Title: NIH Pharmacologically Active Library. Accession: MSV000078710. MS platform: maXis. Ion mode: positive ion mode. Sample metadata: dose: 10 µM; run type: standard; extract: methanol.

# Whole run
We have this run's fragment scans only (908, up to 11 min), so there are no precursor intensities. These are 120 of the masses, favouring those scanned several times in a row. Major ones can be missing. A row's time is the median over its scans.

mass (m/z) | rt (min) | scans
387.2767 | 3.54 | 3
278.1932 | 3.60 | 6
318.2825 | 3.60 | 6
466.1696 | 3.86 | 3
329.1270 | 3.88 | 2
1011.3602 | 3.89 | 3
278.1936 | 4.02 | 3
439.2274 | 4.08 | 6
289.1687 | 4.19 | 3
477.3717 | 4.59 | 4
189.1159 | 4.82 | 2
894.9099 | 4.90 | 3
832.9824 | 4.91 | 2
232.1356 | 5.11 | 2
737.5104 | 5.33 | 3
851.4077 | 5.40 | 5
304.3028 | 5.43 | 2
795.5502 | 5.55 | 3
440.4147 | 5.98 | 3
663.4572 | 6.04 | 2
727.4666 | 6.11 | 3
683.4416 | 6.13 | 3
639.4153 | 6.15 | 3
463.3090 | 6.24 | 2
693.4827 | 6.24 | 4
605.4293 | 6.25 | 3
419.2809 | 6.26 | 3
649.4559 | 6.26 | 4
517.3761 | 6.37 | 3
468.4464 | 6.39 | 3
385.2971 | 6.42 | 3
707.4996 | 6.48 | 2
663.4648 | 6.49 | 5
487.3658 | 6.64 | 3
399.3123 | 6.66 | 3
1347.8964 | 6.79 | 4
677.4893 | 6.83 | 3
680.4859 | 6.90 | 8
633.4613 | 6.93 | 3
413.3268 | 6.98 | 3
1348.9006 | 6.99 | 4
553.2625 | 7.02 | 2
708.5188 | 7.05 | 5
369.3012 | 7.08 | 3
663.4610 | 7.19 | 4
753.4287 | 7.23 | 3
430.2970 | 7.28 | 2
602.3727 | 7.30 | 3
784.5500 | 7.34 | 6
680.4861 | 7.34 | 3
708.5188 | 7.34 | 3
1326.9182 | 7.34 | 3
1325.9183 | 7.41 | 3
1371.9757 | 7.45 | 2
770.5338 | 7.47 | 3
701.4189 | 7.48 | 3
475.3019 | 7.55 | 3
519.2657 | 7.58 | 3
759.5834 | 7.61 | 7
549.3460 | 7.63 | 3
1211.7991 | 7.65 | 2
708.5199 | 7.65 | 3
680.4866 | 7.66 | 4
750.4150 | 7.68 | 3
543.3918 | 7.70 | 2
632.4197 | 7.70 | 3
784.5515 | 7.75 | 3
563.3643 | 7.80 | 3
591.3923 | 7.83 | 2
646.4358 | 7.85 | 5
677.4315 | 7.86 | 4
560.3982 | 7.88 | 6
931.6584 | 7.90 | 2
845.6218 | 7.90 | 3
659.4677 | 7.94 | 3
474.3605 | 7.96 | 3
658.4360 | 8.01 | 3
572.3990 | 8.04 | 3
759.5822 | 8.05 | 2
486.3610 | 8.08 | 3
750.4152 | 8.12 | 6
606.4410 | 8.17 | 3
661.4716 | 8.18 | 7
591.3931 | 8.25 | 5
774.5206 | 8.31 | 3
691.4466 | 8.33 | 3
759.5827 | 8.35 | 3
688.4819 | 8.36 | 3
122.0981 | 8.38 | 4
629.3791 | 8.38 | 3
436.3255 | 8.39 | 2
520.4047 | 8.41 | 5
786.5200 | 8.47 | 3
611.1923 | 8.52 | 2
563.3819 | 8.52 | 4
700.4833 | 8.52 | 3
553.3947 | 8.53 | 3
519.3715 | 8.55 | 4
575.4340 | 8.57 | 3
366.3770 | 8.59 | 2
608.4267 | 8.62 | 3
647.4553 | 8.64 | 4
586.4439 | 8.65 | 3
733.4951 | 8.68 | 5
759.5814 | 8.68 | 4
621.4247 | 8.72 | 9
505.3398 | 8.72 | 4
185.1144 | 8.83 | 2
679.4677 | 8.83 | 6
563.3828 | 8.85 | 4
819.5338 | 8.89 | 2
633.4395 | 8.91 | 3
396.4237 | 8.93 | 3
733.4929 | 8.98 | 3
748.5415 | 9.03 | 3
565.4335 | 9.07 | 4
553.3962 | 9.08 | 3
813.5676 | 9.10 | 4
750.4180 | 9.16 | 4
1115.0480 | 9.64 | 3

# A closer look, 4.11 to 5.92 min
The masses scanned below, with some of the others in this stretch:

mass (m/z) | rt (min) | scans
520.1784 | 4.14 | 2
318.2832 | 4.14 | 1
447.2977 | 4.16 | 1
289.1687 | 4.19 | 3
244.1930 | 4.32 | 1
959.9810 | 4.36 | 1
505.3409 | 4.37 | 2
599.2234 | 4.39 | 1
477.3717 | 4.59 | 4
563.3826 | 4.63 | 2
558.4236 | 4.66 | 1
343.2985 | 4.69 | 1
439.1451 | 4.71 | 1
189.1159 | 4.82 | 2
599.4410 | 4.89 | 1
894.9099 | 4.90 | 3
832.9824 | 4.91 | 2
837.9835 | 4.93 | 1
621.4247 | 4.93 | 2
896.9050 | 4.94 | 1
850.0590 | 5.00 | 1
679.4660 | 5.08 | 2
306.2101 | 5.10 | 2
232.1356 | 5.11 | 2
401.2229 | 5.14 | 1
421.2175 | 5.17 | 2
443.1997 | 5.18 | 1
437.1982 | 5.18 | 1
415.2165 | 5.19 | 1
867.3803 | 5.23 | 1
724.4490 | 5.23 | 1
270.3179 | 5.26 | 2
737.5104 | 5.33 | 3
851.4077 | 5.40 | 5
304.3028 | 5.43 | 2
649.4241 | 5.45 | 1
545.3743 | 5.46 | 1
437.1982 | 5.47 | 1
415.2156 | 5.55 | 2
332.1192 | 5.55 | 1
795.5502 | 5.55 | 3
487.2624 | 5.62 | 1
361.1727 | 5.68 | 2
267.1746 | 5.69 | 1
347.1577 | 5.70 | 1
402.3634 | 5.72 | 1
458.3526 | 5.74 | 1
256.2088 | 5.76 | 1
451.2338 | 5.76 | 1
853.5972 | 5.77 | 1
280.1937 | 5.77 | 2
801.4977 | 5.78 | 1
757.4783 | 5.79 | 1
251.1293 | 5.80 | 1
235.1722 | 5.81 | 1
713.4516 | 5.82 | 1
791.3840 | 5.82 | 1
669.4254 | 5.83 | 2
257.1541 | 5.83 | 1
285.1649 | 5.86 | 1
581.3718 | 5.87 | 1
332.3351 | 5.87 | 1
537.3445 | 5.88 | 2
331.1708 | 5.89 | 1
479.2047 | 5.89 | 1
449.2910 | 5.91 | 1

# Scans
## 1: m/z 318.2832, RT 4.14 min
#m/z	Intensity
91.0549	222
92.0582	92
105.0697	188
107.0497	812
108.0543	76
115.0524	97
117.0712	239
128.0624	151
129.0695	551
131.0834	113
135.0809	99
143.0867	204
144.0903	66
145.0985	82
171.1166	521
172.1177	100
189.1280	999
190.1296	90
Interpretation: Best ion formula, uncertain: C21H36NO+. Confidence 0.80.
Annotated peaks: 91.0549 C7H7+ | 105.0697 C8H9+ | 107.0497 C7H7O+ | 115.0524 C9H7+ | 117.0712 C9H9+ | 129.0695 C10H9+ | 131.0834 C10H11+ (loss of C11H25NO) | 135.0809 C9H11O+ (loss of C12H25N) | 143.0867 C11H11+ | 171.1166 C13H15+ | 189.1280 C13H17O+ (loss of C8H19N)

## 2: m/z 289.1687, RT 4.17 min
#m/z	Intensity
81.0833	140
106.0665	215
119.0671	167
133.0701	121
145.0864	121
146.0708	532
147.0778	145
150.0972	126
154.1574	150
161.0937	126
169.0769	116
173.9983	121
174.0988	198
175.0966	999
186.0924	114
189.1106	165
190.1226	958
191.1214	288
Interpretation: Composition C18H22N2Na+; not identified further. Another ion of the same compound would help confirm this. Some main peaks are unassigned, so the spectrum may be mixed.

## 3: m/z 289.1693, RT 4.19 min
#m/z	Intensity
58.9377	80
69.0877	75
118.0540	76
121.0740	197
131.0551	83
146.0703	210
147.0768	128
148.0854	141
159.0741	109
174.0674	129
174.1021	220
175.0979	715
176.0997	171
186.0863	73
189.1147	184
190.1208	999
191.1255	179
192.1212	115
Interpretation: Composition C18H22N2Na+; not identified further. Another ion of the same compound would help confirm this. Some main peaks are unassigned, so the spectrum may be mixed.

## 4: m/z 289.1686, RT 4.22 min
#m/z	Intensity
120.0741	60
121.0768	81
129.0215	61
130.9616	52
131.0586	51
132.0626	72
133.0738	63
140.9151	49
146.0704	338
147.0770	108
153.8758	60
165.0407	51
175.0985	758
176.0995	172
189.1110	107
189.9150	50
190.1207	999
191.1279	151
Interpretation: Composition C18H22N2Na+; not identified further. Another ion of the same compound would help confirm this. Some main peaks are unassigned, so the spectrum may be mixed.

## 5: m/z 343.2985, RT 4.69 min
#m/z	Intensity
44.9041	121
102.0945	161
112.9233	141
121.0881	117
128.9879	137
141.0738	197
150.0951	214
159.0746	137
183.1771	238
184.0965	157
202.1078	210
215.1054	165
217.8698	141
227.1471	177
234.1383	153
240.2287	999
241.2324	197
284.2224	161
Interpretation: Best ion formula, uncertain: C19H39N2O3+. Some main peaks are unassigned, so the spectrum may be mixed.

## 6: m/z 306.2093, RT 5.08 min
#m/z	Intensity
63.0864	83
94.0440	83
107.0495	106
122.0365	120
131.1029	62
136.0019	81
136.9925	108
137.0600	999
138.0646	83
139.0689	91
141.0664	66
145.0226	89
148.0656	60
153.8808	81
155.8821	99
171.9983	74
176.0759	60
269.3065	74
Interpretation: Composition C18H28NO3+; not identified further. Confidence 0.94. Class: Phenols.
Annotated peaks: 107.0495 C7H7O+ (loss of C11H21NO2) | 137.0600 C8H9O2+ (loss of C10H19NO)

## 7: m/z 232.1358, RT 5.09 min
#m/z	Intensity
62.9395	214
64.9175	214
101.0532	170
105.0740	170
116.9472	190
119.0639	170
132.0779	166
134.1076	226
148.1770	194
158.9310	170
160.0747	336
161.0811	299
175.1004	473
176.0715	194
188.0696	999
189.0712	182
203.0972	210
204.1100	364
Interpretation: [M+H]+ of C14H17NO2; best candidate, uncertain: 7-Diethylamino-4-methylcoumarin, CCN(CC)c1ccc2c(C)cc(=O)oc2c1. Some main peaks are unassigned, so the spectrum may be mixed.

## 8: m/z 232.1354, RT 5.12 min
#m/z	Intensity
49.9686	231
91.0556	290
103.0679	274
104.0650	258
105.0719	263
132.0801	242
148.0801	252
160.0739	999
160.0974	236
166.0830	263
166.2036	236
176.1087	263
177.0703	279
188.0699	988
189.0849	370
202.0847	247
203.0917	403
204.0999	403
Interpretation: [M+H]+ of C14H17NO2; best candidate, uncertain: 7-Diethylamino-4-methylcoumarin, CCN(CC)c1ccc2c(C)cc(=O)oc2c1.

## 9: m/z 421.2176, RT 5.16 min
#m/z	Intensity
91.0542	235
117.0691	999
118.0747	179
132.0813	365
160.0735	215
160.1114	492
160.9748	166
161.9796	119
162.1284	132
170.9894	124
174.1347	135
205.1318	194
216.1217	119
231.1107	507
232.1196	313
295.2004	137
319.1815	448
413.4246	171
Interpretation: [M+H-H2O]+ of C25H30N2O5; a weak lead is quinapril, CCOC(=O)C(CCc1ccccc1)NC(C)C(=O)N1Cc2ccccc2CC1C(=O)O or something close to it. Confidence 0.56.
Possible structures for C25H30N2O5 [M+H-H2O]+ (probability): quinapril, CCOC(=O)C(CCc1ccccc1)NC(C)C(=O)N1Cc2ccccc2CC1C(=O)O (0.35) | not listed (0.65)
Annotated peaks: 91.0542 C7H7+ | 117.0691 C9H9+ | 132.0813 C9H10N+ | 160.0735 C10H10NO+ | 160.1114 C11H14N+ | 162.1284 C11H16N+ | 205.1318 C12H17N2O+ | 216.1217 C10H18NO4+ | 231.1107 C13H15N2O2+ (loss of C12H14O2) | 319.1815 C21H23N2O+ (loss of C4H6O3)

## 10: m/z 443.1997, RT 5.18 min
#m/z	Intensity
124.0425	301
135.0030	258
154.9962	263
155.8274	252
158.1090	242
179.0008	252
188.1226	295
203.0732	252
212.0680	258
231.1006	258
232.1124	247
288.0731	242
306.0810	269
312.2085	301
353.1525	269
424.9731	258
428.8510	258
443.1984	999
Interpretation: Best ion formula, uncertain: C25H28N2NaO4+. Another ion of the same compound would help confirm this. Confidence 0.82.
Annotated peaks: 135.0030 C5H4NaO3+ | 232.1124 C17H14N+

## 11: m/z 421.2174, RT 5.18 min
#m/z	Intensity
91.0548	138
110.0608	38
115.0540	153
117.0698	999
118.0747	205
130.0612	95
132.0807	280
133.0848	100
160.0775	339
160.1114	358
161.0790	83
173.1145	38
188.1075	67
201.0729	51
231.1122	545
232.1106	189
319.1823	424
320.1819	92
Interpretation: [M+H-H2O]+ of C25H30N2O5; a weak lead is quinapril, CCOC(=O)C(CCc1ccccc1)NC(C)C(=O)N1Cc2ccccc2CC1C(=O)O or something close to it. Confidence 0.58.
Annotated peaks: 91.0548 C7H7+ | 115.0540 C9H7+ | 117.0698 C9H9+ | 132.0807 C9H10N+ | 160.1114 C11H14N+ | 188.1075 C12H14NO+ | 231.1122 C13H15N2O2+ (loss of C12H14O2) | 232.1106 C17H14N+ (loss of C8H15NO4) | 319.1823 C21H23N2O+ (loss of C4H6O3)

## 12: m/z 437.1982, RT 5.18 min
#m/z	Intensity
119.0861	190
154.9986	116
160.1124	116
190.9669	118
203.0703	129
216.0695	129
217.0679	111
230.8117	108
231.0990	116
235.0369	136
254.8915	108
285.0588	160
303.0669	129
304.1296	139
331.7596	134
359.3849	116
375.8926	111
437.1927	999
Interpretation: Best ion formula, uncertain: C24H30NaO6+. Another ion of the same compound would help confirm this.

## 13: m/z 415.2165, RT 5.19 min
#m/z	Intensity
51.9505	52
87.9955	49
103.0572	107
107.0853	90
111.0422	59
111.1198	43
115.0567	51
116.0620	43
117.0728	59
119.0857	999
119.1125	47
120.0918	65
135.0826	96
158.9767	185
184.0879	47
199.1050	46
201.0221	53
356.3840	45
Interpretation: Best ion formula, uncertain: C24H32ClN2O2+. Confidence 0.59.
Annotated peaks: 87.9955 C3H3ClN+ | 107.0853 C8H11+ | 111.0422 C6H7O2+ | 119.0857 C9H11+ | 184.0879 C10H15ClN+ | 201.0221 C11H6ClN2+

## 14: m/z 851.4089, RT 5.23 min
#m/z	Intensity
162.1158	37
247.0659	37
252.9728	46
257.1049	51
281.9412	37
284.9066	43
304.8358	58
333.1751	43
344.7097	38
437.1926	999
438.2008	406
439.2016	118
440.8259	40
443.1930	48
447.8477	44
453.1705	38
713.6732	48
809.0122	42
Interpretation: Best ion formula, uncertain: C48H60NaO12+. A better scan would help confirm this. Confidence 0.76.

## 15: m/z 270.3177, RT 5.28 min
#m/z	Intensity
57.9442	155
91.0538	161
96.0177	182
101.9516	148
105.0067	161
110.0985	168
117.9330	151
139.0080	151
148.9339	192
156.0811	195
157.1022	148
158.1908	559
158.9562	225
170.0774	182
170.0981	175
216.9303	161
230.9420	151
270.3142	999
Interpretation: Best ion formula, uncertain: C18H40N+. A better scan would help confirm this. Some main peaks are unassigned, so the spectrum may be mixed.

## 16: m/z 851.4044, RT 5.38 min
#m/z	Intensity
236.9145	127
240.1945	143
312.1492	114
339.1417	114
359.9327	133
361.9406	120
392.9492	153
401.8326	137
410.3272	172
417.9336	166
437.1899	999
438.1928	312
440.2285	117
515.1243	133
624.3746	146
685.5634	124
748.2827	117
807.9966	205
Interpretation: Best ion formula, uncertain: C48H60NaO12+. A better scan would help confirm this. Some main peaks are unassigned, so the spectrum may be mixed.

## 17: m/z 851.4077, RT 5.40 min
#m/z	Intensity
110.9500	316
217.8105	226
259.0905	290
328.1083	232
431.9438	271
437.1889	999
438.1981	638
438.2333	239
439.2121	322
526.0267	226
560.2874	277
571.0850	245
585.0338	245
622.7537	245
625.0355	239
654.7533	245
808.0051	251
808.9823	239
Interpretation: Best ion formula, uncertain: C48H60NaO12+. A better scan would help confirm this. Some main peaks are unassigned, so the spectrum may be mixed.

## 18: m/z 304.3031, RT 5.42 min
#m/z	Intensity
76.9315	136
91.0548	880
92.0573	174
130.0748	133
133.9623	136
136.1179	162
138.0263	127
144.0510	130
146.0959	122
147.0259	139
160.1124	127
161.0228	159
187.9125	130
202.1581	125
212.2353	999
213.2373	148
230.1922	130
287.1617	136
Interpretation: Composition C21H38N+; not identified further. A better scan would help confirm this. Some main peaks are unassigned, so the spectrum may be mixed.

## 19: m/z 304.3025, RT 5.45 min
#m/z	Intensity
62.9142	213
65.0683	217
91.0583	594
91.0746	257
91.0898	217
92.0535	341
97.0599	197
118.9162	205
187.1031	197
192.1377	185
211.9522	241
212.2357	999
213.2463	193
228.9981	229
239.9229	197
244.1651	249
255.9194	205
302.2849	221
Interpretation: Composition C21H38N+; not identified further. A better scan would help confirm this. Some main peaks are unassigned, so the spectrum may be mixed.

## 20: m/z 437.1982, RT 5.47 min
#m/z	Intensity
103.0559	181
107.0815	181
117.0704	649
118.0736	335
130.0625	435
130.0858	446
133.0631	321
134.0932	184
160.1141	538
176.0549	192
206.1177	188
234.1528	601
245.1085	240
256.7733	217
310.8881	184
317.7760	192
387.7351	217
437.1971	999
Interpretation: Best ion formula, uncertain: C24H30NaO6+. Another ion of the same compound would help confirm this. Some main peaks are unassigned, so the spectrum may be mixed.

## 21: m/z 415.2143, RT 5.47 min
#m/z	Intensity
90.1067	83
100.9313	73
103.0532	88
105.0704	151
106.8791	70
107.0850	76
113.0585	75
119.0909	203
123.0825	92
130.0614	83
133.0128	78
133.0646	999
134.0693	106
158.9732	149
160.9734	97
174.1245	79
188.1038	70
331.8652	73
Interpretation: Best ion formula, uncertain: C22H32NaO6+. A better scan would help confirm this. Confidence 0.74.
Possible structures for C22H32O6 [M+Na]+ (probability): CC(=O)OCC(=CC(=O)O)CCC1C(C=O)=CC(O)C2C(C)(C)CCCC12C (0.21) | not listed (0.79)
Annotated peaks: 105.0704 C8H9+ | 107.0850 C8H11+ | 133.0128 C4H5O5+ | 133.0646 C9H9O+

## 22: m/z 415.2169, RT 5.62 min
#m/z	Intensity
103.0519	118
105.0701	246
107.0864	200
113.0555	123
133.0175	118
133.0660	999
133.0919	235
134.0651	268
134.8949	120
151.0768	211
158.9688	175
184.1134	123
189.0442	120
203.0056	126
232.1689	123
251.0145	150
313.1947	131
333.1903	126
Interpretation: Best ion formula, uncertain: C24H31O6+. A better scan would help confirm this. Some main peaks are unassigned, so the spectrum may be mixed.

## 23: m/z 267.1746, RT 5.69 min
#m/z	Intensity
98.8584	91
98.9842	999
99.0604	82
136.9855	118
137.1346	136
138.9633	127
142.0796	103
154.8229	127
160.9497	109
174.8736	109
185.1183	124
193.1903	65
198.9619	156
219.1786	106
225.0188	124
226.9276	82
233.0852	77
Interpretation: Composition C12H28O4P+; not identified further. A better scan would help confirm this.

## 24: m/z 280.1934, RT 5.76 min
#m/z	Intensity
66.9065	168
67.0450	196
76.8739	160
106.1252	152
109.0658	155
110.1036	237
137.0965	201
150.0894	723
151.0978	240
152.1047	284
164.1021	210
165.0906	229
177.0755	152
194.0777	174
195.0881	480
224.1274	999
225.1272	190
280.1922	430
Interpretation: Best ion formula, uncertain: C16H26NO3+. Confidence 0.82.
Annotated peaks: 109.0658 C7H9O+ (loss of C9H17NO2) | 137.0965 C9H13O+ (loss of C7H13NO2) | 150.0894 C9H12NO+ (loss of C7H14O2) | 152.1047 C9H14NO+ (loss of C7H12O2) | 165.0906 C10H13O2+ (loss of C6H13NO) | 224.1274 C12H18NO3+ (loss of C4H8) | 280.1922 C16H26NO3+ precursor

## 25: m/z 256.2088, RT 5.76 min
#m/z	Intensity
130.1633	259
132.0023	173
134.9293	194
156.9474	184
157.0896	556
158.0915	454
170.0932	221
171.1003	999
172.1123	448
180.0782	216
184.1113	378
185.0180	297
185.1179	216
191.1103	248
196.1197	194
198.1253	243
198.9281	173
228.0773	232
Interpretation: Best ion formula, uncertain: C18H26N+. A better scan would help confirm this. Some main peaks are unassigned, so the spectrum may be mixed.

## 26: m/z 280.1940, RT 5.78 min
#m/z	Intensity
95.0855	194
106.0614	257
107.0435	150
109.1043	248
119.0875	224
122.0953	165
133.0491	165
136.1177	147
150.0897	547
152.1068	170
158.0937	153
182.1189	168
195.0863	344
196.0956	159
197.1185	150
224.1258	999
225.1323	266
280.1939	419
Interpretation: Best ion formula, uncertain: C16H26NO3+. A better scan would help confirm this. Confidence 0.80.
Annotated peaks: 95.0855 C7H11+ (loss of C9H15NO3) | 122.0953 C8H12N+ (loss of C8H14O3) | 150.0897 C9H12NO+ (loss of C7H14O2) | 152.1068 C9H14NO+ (loss of C7H12O2) | 182.1189 C10H16NO2+ (loss of C6H10O) | 196.0956 C10H14NO3+ (loss of C6H12) | 197.1185 C11H17O3+ (loss of C5H9N) | 224.1258 C12H18NO3+ (loss of C4H8)

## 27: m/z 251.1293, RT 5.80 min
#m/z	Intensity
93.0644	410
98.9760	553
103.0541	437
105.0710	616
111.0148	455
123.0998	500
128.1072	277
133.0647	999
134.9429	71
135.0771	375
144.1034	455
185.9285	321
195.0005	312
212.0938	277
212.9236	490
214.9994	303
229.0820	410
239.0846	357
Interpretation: Best ion formula, uncertain: C14H19O4+. A better scan would help confirm this. Some main peaks are unassigned, so the spectrum may be mixed.

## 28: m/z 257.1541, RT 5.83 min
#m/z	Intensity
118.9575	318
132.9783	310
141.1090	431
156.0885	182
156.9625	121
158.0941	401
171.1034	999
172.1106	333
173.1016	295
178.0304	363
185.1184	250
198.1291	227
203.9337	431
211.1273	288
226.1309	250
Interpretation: Best ion formula, uncertain: C15H22NaO2+. Another ion of the same compound would help confirm this. Some main peaks are unassigned, so the spectrum may be mixed.

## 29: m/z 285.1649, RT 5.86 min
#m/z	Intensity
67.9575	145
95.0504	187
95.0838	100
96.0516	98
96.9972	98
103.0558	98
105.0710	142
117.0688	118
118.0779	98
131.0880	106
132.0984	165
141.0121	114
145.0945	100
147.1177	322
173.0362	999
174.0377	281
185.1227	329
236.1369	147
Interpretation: Likely formula C15H25O3P ([M+H]+, ion C15H26O3P+). Confidence 0.91. Class: Benzene and substituted derivatives. A better scan would help confirm this.
Annotated peaks: 95.0838 C7H11+ (loss of C8H15O3P) | 103.0558 C8H7+ | 105.0710 C8H9+ (loss of C7H17O3P) | 117.0688 C9H9+ | 147.1177 C11H15+ (loss of C4H11O3P) | 173.0362 C7H10O3P+ (loss of C8H16)

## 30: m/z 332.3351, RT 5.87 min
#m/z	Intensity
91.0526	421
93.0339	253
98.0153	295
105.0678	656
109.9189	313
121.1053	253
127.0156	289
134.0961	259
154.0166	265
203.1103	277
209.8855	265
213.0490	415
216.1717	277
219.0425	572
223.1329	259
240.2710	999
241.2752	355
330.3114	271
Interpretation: Best ion formula, uncertain: C23H42N+. A better scan would help confirm this. Some main peaks are unassigned, so the spectrum may be mixed.

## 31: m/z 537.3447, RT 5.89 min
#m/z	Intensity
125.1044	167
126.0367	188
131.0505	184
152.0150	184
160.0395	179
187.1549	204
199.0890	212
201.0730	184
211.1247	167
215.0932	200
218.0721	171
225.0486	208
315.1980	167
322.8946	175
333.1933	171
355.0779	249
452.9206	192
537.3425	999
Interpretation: Best ion formula, uncertain: C28H50NaO8+. A better scan would help confirm this. Some main peaks are unassigned, so the spectrum may be mixed.

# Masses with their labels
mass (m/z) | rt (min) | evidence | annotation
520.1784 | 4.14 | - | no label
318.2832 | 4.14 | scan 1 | tentatively C21H36NO+
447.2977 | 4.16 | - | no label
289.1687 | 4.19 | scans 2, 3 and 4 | probably C18H22N2Na+ (the spectrum may be mixed)
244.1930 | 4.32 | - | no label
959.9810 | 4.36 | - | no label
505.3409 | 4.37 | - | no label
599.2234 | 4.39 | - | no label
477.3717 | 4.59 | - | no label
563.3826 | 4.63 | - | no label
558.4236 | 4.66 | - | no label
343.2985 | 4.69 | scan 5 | tentatively C19H39N2O3+ (the spectrum may be mixed)
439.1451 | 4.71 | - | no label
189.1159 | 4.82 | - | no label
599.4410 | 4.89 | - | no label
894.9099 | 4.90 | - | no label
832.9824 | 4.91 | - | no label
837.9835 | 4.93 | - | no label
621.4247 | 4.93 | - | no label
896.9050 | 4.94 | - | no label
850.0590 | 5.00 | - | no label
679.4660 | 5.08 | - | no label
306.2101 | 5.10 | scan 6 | C18H28NO3+
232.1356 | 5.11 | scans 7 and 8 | tentatively 7-Diethylamino-4-methylcoumarin, C14H17NO2 [M+H]+ (the spectrum may be mixed), usually a lab contaminant
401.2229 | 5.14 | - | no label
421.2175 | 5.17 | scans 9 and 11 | tentatively quinapril or an isomer, C25H30N2O5 [M+H-H2O]+
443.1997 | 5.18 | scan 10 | tentatively C25H28N2NaO4+
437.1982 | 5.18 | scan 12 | tentatively C24H30NaO6+
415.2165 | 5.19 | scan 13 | tentatively C24H32ClN2O2+
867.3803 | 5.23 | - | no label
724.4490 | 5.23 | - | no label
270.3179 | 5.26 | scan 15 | tentatively C18H40N+ (the spectrum may be mixed)
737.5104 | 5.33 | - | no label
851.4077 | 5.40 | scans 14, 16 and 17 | tentatively C48H60NaO12+
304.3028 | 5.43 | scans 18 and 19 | probably C21H38N+ (the spectrum may be mixed)
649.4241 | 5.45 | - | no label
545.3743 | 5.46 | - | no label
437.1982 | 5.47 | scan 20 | tentatively C24H30NaO6+ (the spectrum may be mixed)
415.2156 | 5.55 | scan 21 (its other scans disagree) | tentatively C22H32NaO6+
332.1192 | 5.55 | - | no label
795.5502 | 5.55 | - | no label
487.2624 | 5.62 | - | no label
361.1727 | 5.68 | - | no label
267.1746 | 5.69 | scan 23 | probably C12H28O4P+
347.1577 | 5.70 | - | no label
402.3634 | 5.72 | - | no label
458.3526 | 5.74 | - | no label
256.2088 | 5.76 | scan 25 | tentatively C18H26N+ (the spectrum may be mixed)
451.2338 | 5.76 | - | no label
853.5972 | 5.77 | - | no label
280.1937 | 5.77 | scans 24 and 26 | tentatively C16H26NO3+
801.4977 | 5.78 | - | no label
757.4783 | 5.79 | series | likely an ethoxylated polymer, one of a series with steps of C2H4O
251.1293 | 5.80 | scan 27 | tentatively C14H19O4+ (the spectrum may be mixed)
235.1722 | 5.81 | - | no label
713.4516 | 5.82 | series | likely an ethoxylated polymer, one of a series with steps of C2H4O
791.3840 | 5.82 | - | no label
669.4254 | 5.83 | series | likely an ethoxylated polymer, one of a series with steps of C2H4O
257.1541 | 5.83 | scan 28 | tentatively C15H22NaO2+ (the spectrum may be mixed)
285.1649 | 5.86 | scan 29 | probably C15H25O3P [M+H]+
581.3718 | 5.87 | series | likely an ethoxylated polymer, one of a series with steps of C2H4O
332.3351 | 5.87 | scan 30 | tentatively C23H42N+ (the spectrum may be mixed)
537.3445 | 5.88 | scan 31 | tentatively C28H50NaO8+ (the spectrum may be mixed), in a PEG-type series, so probably a contaminant
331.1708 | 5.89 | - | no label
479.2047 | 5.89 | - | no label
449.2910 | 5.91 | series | likely an ethoxylated polymer, one of a series with steps of C2H4O